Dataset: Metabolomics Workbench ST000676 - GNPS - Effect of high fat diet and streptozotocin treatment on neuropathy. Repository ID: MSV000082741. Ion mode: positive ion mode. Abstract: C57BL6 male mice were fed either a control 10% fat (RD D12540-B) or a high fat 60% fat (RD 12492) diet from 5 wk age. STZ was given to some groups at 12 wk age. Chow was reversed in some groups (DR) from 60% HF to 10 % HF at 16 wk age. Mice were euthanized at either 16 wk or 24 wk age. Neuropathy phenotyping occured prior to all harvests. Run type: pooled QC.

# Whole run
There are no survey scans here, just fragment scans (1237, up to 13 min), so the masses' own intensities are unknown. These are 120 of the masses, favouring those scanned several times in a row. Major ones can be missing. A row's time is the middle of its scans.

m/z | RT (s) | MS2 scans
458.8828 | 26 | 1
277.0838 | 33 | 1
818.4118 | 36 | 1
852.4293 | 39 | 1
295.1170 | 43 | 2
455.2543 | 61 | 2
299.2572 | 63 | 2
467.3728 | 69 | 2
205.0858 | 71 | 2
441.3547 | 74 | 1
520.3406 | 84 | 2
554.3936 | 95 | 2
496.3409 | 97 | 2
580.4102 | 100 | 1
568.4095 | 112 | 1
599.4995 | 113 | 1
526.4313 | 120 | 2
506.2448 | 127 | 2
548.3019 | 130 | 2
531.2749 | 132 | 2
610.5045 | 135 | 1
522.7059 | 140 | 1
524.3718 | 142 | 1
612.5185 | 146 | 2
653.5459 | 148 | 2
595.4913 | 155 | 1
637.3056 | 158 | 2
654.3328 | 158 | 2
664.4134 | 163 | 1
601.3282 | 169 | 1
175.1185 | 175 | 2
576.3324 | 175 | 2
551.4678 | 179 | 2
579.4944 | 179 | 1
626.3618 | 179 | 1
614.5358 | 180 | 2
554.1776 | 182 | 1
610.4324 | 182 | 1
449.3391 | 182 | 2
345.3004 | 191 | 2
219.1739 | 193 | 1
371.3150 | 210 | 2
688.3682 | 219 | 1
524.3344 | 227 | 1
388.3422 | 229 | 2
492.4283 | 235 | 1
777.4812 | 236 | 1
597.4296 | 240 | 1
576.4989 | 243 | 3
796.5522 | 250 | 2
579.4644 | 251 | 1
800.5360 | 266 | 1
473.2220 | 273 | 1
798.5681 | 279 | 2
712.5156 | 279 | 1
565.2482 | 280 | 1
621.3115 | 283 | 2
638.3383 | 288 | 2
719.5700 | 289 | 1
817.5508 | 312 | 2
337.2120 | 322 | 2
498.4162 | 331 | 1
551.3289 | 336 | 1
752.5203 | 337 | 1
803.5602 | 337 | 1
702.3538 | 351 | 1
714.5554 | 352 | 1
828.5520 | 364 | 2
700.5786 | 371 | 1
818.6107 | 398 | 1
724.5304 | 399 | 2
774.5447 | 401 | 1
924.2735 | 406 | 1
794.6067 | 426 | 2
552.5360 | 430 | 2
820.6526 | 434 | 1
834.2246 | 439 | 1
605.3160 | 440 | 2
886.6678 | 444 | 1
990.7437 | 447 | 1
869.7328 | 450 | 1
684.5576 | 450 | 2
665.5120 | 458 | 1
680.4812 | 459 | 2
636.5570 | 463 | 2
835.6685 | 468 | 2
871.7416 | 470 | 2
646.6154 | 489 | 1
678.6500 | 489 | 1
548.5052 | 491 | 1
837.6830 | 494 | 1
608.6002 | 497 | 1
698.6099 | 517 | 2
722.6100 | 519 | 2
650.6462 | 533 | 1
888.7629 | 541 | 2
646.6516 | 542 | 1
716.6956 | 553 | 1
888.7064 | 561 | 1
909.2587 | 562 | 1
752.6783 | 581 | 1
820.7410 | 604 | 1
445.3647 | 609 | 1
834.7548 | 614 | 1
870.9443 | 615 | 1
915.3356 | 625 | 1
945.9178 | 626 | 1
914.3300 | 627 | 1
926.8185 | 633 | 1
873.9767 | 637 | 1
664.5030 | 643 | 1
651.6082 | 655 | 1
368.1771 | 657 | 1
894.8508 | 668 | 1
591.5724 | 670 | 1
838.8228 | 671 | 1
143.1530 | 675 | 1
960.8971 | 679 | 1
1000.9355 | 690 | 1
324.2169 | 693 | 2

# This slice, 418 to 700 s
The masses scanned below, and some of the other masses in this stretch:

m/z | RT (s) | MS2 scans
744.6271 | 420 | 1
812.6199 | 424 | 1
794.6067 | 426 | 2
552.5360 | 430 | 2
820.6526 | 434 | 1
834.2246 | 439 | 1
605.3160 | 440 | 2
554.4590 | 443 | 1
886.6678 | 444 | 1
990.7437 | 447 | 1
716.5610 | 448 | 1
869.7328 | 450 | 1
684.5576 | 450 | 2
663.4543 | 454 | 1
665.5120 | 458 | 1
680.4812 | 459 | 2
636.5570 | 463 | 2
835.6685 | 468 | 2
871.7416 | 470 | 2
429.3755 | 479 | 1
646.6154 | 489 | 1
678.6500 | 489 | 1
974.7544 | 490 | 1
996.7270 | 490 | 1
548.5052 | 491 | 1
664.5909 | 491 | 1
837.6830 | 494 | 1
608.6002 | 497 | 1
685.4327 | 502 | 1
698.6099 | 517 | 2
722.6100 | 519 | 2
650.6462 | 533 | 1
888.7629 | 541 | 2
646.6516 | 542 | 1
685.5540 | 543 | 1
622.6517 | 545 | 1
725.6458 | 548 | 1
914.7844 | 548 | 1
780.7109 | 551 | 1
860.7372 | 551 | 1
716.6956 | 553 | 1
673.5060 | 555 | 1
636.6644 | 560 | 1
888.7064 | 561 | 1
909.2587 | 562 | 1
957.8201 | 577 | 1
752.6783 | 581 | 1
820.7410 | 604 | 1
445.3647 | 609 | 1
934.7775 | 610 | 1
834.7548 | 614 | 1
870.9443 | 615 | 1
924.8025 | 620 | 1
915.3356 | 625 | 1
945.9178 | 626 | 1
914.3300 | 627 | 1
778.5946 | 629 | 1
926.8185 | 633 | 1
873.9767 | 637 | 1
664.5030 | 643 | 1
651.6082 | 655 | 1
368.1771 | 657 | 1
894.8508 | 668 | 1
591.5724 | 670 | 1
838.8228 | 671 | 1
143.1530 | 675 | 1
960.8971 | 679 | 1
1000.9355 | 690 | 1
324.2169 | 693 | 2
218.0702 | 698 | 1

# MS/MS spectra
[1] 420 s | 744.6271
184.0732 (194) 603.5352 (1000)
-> Ion formula probably C43H84NO8+. What was isolated is the M+2 isotope of that ion.

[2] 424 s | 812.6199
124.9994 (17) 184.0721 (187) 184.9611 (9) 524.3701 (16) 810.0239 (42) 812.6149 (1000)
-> Fragments are those of a phosphatidylcholine. Mass fits PC 38:3, C46H86NO8P, as [M+H]+. Only the total of carbons and double bonds is known.
Assigned peaks: 124.9994 = C2H6O4P+; 524.3701 = C26H55NO7P+; 812.6149 = C46H87NO8P+ (precursor)

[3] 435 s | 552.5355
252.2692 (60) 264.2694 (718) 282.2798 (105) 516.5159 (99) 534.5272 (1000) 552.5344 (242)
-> ceramide; Cer 18:1;O2/17:0; C35H69NO3; [M+H]+.
Assigned peaks: 252.2692 = C17H34N+; 264.2694 = C18H34N+; 282.2798 = C18H36NO+; 516.5159 = C35H66NO+ (2 H2O lost); 534.5272 = C35H68NO2+ (H2O lost); 552.5344 = C35H70NO3+ (precursor)

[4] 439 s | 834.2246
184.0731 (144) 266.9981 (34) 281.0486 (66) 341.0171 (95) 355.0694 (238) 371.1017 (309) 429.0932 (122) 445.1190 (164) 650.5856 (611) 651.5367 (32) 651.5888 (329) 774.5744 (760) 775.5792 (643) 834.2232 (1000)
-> Reads as siloxane background ion. A better scan would help confirm this.

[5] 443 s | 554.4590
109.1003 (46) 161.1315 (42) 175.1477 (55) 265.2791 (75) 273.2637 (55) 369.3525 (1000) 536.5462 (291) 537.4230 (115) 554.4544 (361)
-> Tentative formulas, best first: C36H60NO3+, score 0.46.

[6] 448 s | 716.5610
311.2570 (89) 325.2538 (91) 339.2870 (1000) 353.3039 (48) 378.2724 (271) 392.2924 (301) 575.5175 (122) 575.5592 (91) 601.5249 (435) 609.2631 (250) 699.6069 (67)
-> Ion formula C40H79NO7P+; adduct and structure open.

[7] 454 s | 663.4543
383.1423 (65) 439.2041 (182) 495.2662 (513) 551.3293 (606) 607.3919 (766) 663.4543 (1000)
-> C42H63O4P, seen as [M+H]+. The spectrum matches Tris(2,4-di-tert-butylphenyl)phosphate, CC(C)(C)c1ccc(OP(=O)(Oc2ccc(C(C)(C)C)cc2C(C)(C)C)Oc2ccc(C(C)(C)C)cc2C(C)(C)C)c(C(C)(C)C)c1 (MSI level 2). Belongs to Organic acids and derivatives / Organic phosphoric acids and derivatives.
Assigned peaks: 383.1423 = C22H24O4P+; 439.2041 = C26H32O4P+; 495.2662 = C30H40O4P+ (C12H24 lost); 551.3293 = C34H48O4P+ (C8H16 lost); 607.3919 = C38H56O4P+ (C4H8 lost); 663.4543 = C42H64O4P+ (precursor)

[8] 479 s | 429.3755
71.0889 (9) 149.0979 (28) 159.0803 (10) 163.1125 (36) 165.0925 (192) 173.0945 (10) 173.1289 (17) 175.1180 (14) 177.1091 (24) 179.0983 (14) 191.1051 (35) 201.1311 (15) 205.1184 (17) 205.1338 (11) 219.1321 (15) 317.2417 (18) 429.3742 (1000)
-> Ion formula C29H49O2+; adduct and structure open. A better scan would help confirm this.

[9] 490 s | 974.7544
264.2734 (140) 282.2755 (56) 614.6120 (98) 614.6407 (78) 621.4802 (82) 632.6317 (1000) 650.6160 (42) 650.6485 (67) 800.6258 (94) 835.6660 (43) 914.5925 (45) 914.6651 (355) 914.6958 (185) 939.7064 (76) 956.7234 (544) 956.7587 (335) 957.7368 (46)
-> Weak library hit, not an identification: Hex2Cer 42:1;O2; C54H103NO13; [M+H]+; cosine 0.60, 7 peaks.

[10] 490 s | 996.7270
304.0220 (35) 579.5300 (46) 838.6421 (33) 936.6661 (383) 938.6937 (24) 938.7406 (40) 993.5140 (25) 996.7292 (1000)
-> Ion formula probably C54H103NNaO13+. Another ion of the same compound would help confirm this.

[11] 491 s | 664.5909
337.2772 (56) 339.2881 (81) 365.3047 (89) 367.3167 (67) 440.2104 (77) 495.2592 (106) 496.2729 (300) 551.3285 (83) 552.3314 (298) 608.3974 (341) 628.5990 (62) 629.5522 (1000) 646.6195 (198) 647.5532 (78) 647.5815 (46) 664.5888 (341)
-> Ion C41H78NO5+, likely [M+NH4]+ of C41H74O5; structure open.

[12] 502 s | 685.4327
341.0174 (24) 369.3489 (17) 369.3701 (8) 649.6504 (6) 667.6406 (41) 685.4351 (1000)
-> Ion formula C42H63NaO4P+; adduct and structure open. Another ion of the same compound would help confirm this.

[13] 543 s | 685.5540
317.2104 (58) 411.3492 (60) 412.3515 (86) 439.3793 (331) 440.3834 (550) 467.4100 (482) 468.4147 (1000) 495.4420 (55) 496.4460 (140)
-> Ion formula probably C45H74NaO3+. Another ion of the same compound would help confirm this. Much of the strong signal is not assigned to this ion.

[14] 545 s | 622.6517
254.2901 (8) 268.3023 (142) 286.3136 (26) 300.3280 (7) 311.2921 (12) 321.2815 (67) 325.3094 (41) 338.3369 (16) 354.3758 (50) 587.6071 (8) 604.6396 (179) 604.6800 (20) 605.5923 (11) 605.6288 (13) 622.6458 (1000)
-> Ion formula C41H84NO2+; adduct and structure open. A better scan would help confirm this.

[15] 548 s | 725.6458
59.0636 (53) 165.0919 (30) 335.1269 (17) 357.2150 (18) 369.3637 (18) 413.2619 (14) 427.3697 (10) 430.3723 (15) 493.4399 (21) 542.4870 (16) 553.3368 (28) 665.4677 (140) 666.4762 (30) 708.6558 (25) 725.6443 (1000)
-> Ion formula probably C43H85N2O6+. Another ion of the same compound would help confirm this.

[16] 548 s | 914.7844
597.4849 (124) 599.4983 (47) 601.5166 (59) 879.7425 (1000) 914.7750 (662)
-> Ion formula probably C57H104NO7+.
Assigned peaks: 597.4849 = C39H65O4+; 601.5166 = C39H69O4+; 879.7425 = C57H99O6+ (H2O + NH3 lost); 914.7750 = C57H104NO7+ (precursor)

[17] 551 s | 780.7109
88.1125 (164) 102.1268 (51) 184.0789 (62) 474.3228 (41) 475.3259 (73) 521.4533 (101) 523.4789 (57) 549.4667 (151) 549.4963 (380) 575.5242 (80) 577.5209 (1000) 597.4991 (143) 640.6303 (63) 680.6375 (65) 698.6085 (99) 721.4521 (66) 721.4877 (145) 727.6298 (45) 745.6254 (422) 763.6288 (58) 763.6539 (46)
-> Ion formula probably C48H94NO6+.
Assigned peaks: 521.4533 = C33H61O4+; 575.5242 = C34H71O6+; 577.5209 = C37H69O4+; 680.6375 = C46H82NO2+

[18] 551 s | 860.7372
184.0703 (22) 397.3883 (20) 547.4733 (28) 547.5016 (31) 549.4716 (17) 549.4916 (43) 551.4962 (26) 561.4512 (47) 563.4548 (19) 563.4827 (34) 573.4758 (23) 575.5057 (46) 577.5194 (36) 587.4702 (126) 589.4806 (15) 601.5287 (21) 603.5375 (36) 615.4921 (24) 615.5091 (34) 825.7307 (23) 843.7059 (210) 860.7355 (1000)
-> Ion formula probably C53H98NO7+.
Assigned peaks: 547.4733 = C35H63O4+; 549.4716 = C31H65O7+; 561.4512 = C35H61O5+; 573.4758 = C36H63NO4+•; 575.5057 = C37H67O4+; 577.5194 = C37H69O4+; 587.4702 = C37H63O5+; 589.4806 = C37H65O5+; 603.5375 = C39H71O4+; 843.7059 = C53H95O7+ (NH3 lost); 860.7355 = C53H98NO7+ (precursor)

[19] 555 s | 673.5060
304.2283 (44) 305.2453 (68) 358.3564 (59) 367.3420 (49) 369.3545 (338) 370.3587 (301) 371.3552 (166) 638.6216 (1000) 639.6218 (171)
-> Reads as inorganic or metal-containing ion. A better scan would help confirm this.

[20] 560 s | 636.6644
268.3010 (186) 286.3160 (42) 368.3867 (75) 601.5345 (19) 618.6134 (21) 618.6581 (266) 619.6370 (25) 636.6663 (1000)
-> [M+H]+ of C42H85NO2; a weak lead is N-[(2S,3R)-3-hydroxyoctadecan-2-yl]tetracosanamide, CCCCCCCCCCCCCCCCCCCCCCCC(=O)NC(C)C(O)CCCCCCCCCCCCCCC or something close to it.
Assigned peaks: 268.3010 = C18H38N+; 368.3867 = C24H50NO+; 618.6581 = C42H84NO+ (H2O lost); 619.6370 = C42H83O2+ (NH3 lost); 636.6663 = C42H86NO2+ (precursor)

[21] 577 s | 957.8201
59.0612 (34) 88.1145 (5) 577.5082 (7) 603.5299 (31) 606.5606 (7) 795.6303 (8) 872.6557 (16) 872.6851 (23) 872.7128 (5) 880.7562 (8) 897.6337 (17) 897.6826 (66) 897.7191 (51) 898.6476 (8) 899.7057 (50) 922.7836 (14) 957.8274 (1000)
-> Mass differences fit H2O + NH3 to 922.7836. By mass alone: 59.0612 C2H7N2+.

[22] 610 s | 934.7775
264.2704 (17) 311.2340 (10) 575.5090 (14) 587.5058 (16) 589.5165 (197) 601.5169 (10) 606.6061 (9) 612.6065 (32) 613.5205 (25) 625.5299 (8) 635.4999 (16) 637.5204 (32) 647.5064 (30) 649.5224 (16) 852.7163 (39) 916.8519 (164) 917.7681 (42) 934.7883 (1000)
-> Ion formula probably C60H102NO6+.

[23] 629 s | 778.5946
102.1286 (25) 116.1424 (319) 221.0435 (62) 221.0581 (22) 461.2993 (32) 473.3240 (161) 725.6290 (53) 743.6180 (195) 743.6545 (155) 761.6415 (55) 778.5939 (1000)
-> By mass alone: 116.1424 C7H18N+, 102.1286 C6H16N+.

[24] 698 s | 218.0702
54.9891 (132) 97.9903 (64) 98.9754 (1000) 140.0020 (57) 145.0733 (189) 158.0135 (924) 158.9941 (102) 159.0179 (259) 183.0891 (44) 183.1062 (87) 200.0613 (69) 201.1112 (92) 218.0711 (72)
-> Likely calcium adduct ion: CaC7H16NO4+.

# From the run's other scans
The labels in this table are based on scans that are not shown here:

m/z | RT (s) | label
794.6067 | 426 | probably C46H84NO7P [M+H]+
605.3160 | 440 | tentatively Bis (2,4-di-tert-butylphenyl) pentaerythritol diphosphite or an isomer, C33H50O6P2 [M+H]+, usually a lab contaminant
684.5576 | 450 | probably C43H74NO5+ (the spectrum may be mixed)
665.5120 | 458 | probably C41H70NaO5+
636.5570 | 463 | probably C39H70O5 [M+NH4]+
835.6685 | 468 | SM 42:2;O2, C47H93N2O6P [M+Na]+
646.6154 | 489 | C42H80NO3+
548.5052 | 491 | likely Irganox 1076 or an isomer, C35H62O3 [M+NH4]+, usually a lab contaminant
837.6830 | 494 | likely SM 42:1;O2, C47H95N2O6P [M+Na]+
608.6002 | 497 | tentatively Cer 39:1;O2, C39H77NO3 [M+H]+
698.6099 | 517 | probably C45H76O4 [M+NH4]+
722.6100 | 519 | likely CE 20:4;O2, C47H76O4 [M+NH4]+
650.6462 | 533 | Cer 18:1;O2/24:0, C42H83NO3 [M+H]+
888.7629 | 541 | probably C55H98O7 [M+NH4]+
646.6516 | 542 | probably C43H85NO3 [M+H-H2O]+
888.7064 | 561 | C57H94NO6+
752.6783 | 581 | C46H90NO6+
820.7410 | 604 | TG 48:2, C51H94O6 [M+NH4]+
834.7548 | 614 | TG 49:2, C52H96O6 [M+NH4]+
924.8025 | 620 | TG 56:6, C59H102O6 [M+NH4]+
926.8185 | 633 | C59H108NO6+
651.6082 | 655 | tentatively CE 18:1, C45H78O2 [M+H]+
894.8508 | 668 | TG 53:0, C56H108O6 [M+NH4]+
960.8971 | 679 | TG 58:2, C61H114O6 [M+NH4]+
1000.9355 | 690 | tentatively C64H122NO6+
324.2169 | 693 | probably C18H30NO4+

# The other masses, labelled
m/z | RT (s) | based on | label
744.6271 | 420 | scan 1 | perhaps an isotope peak of C43H84NO8+
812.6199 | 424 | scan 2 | PC 38:3, C46H86NO8P [M+H]+
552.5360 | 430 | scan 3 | Cer 18:1;O2/17:0, C35H69NO3 [M+H]+
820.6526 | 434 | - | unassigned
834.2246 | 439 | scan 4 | probably a siloxane background ion
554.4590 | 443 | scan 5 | unassigned
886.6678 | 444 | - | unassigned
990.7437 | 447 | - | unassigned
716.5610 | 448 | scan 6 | probably C40H79NO7P+
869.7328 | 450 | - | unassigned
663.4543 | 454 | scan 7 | putatively Tris(2,4-di-tert-butylphenyl)phosphate, C42H63O4P [M+H]+, usually a lab contaminant
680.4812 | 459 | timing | probably [M+NH4]+ of the molecule that gives 663.4543 (putatively Tris(2,4-di-tert-butylphenyl)phosphate), usually a lab contaminant
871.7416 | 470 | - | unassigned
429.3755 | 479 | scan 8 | probably C29H49O2+
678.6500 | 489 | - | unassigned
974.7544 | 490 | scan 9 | unassigned
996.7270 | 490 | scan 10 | tentatively C54H103NNaO13+
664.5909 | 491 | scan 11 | probably C41H74O5 [M+NH4]+
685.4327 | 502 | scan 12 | probably C42H63NaO4P+
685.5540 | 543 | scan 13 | tentatively C45H74NaO3+ (the spectrum may be mixed)
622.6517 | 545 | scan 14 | probably C41H84NO2+
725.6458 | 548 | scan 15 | tentatively C43H85N2O6+
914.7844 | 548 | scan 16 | tentatively C57H104NO7+
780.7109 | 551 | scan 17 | tentatively C48H94NO6+
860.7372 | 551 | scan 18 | tentatively C53H98NO7+
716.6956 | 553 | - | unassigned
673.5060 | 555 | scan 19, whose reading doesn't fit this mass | unassigned
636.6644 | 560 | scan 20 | tentatively N-[(2S,3R)-3-hydroxyoctadecan-2-yl]tetracosanamide or an isomer, C42H85NO2 [M+H]+
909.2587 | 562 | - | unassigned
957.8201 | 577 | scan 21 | unassigned
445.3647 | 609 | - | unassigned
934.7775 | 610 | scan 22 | perhaps an isotope peak of C60H102NO6+
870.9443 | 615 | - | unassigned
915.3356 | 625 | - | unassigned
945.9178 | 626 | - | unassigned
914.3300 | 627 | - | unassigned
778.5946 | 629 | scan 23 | unassigned
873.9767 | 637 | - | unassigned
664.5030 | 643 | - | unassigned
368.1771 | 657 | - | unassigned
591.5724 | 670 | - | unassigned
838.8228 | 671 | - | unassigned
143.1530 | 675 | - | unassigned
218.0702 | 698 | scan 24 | probably a calcium adduct ion

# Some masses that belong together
- At 454 s, 2 masses probably come from one molecule, putatively Tris(2,4-di-tert-butylphenyl)phosphate (C42H63O4P), usually a lab contaminant: 663.4543 [M+H]+ and 680.4812 [M+NH4]+.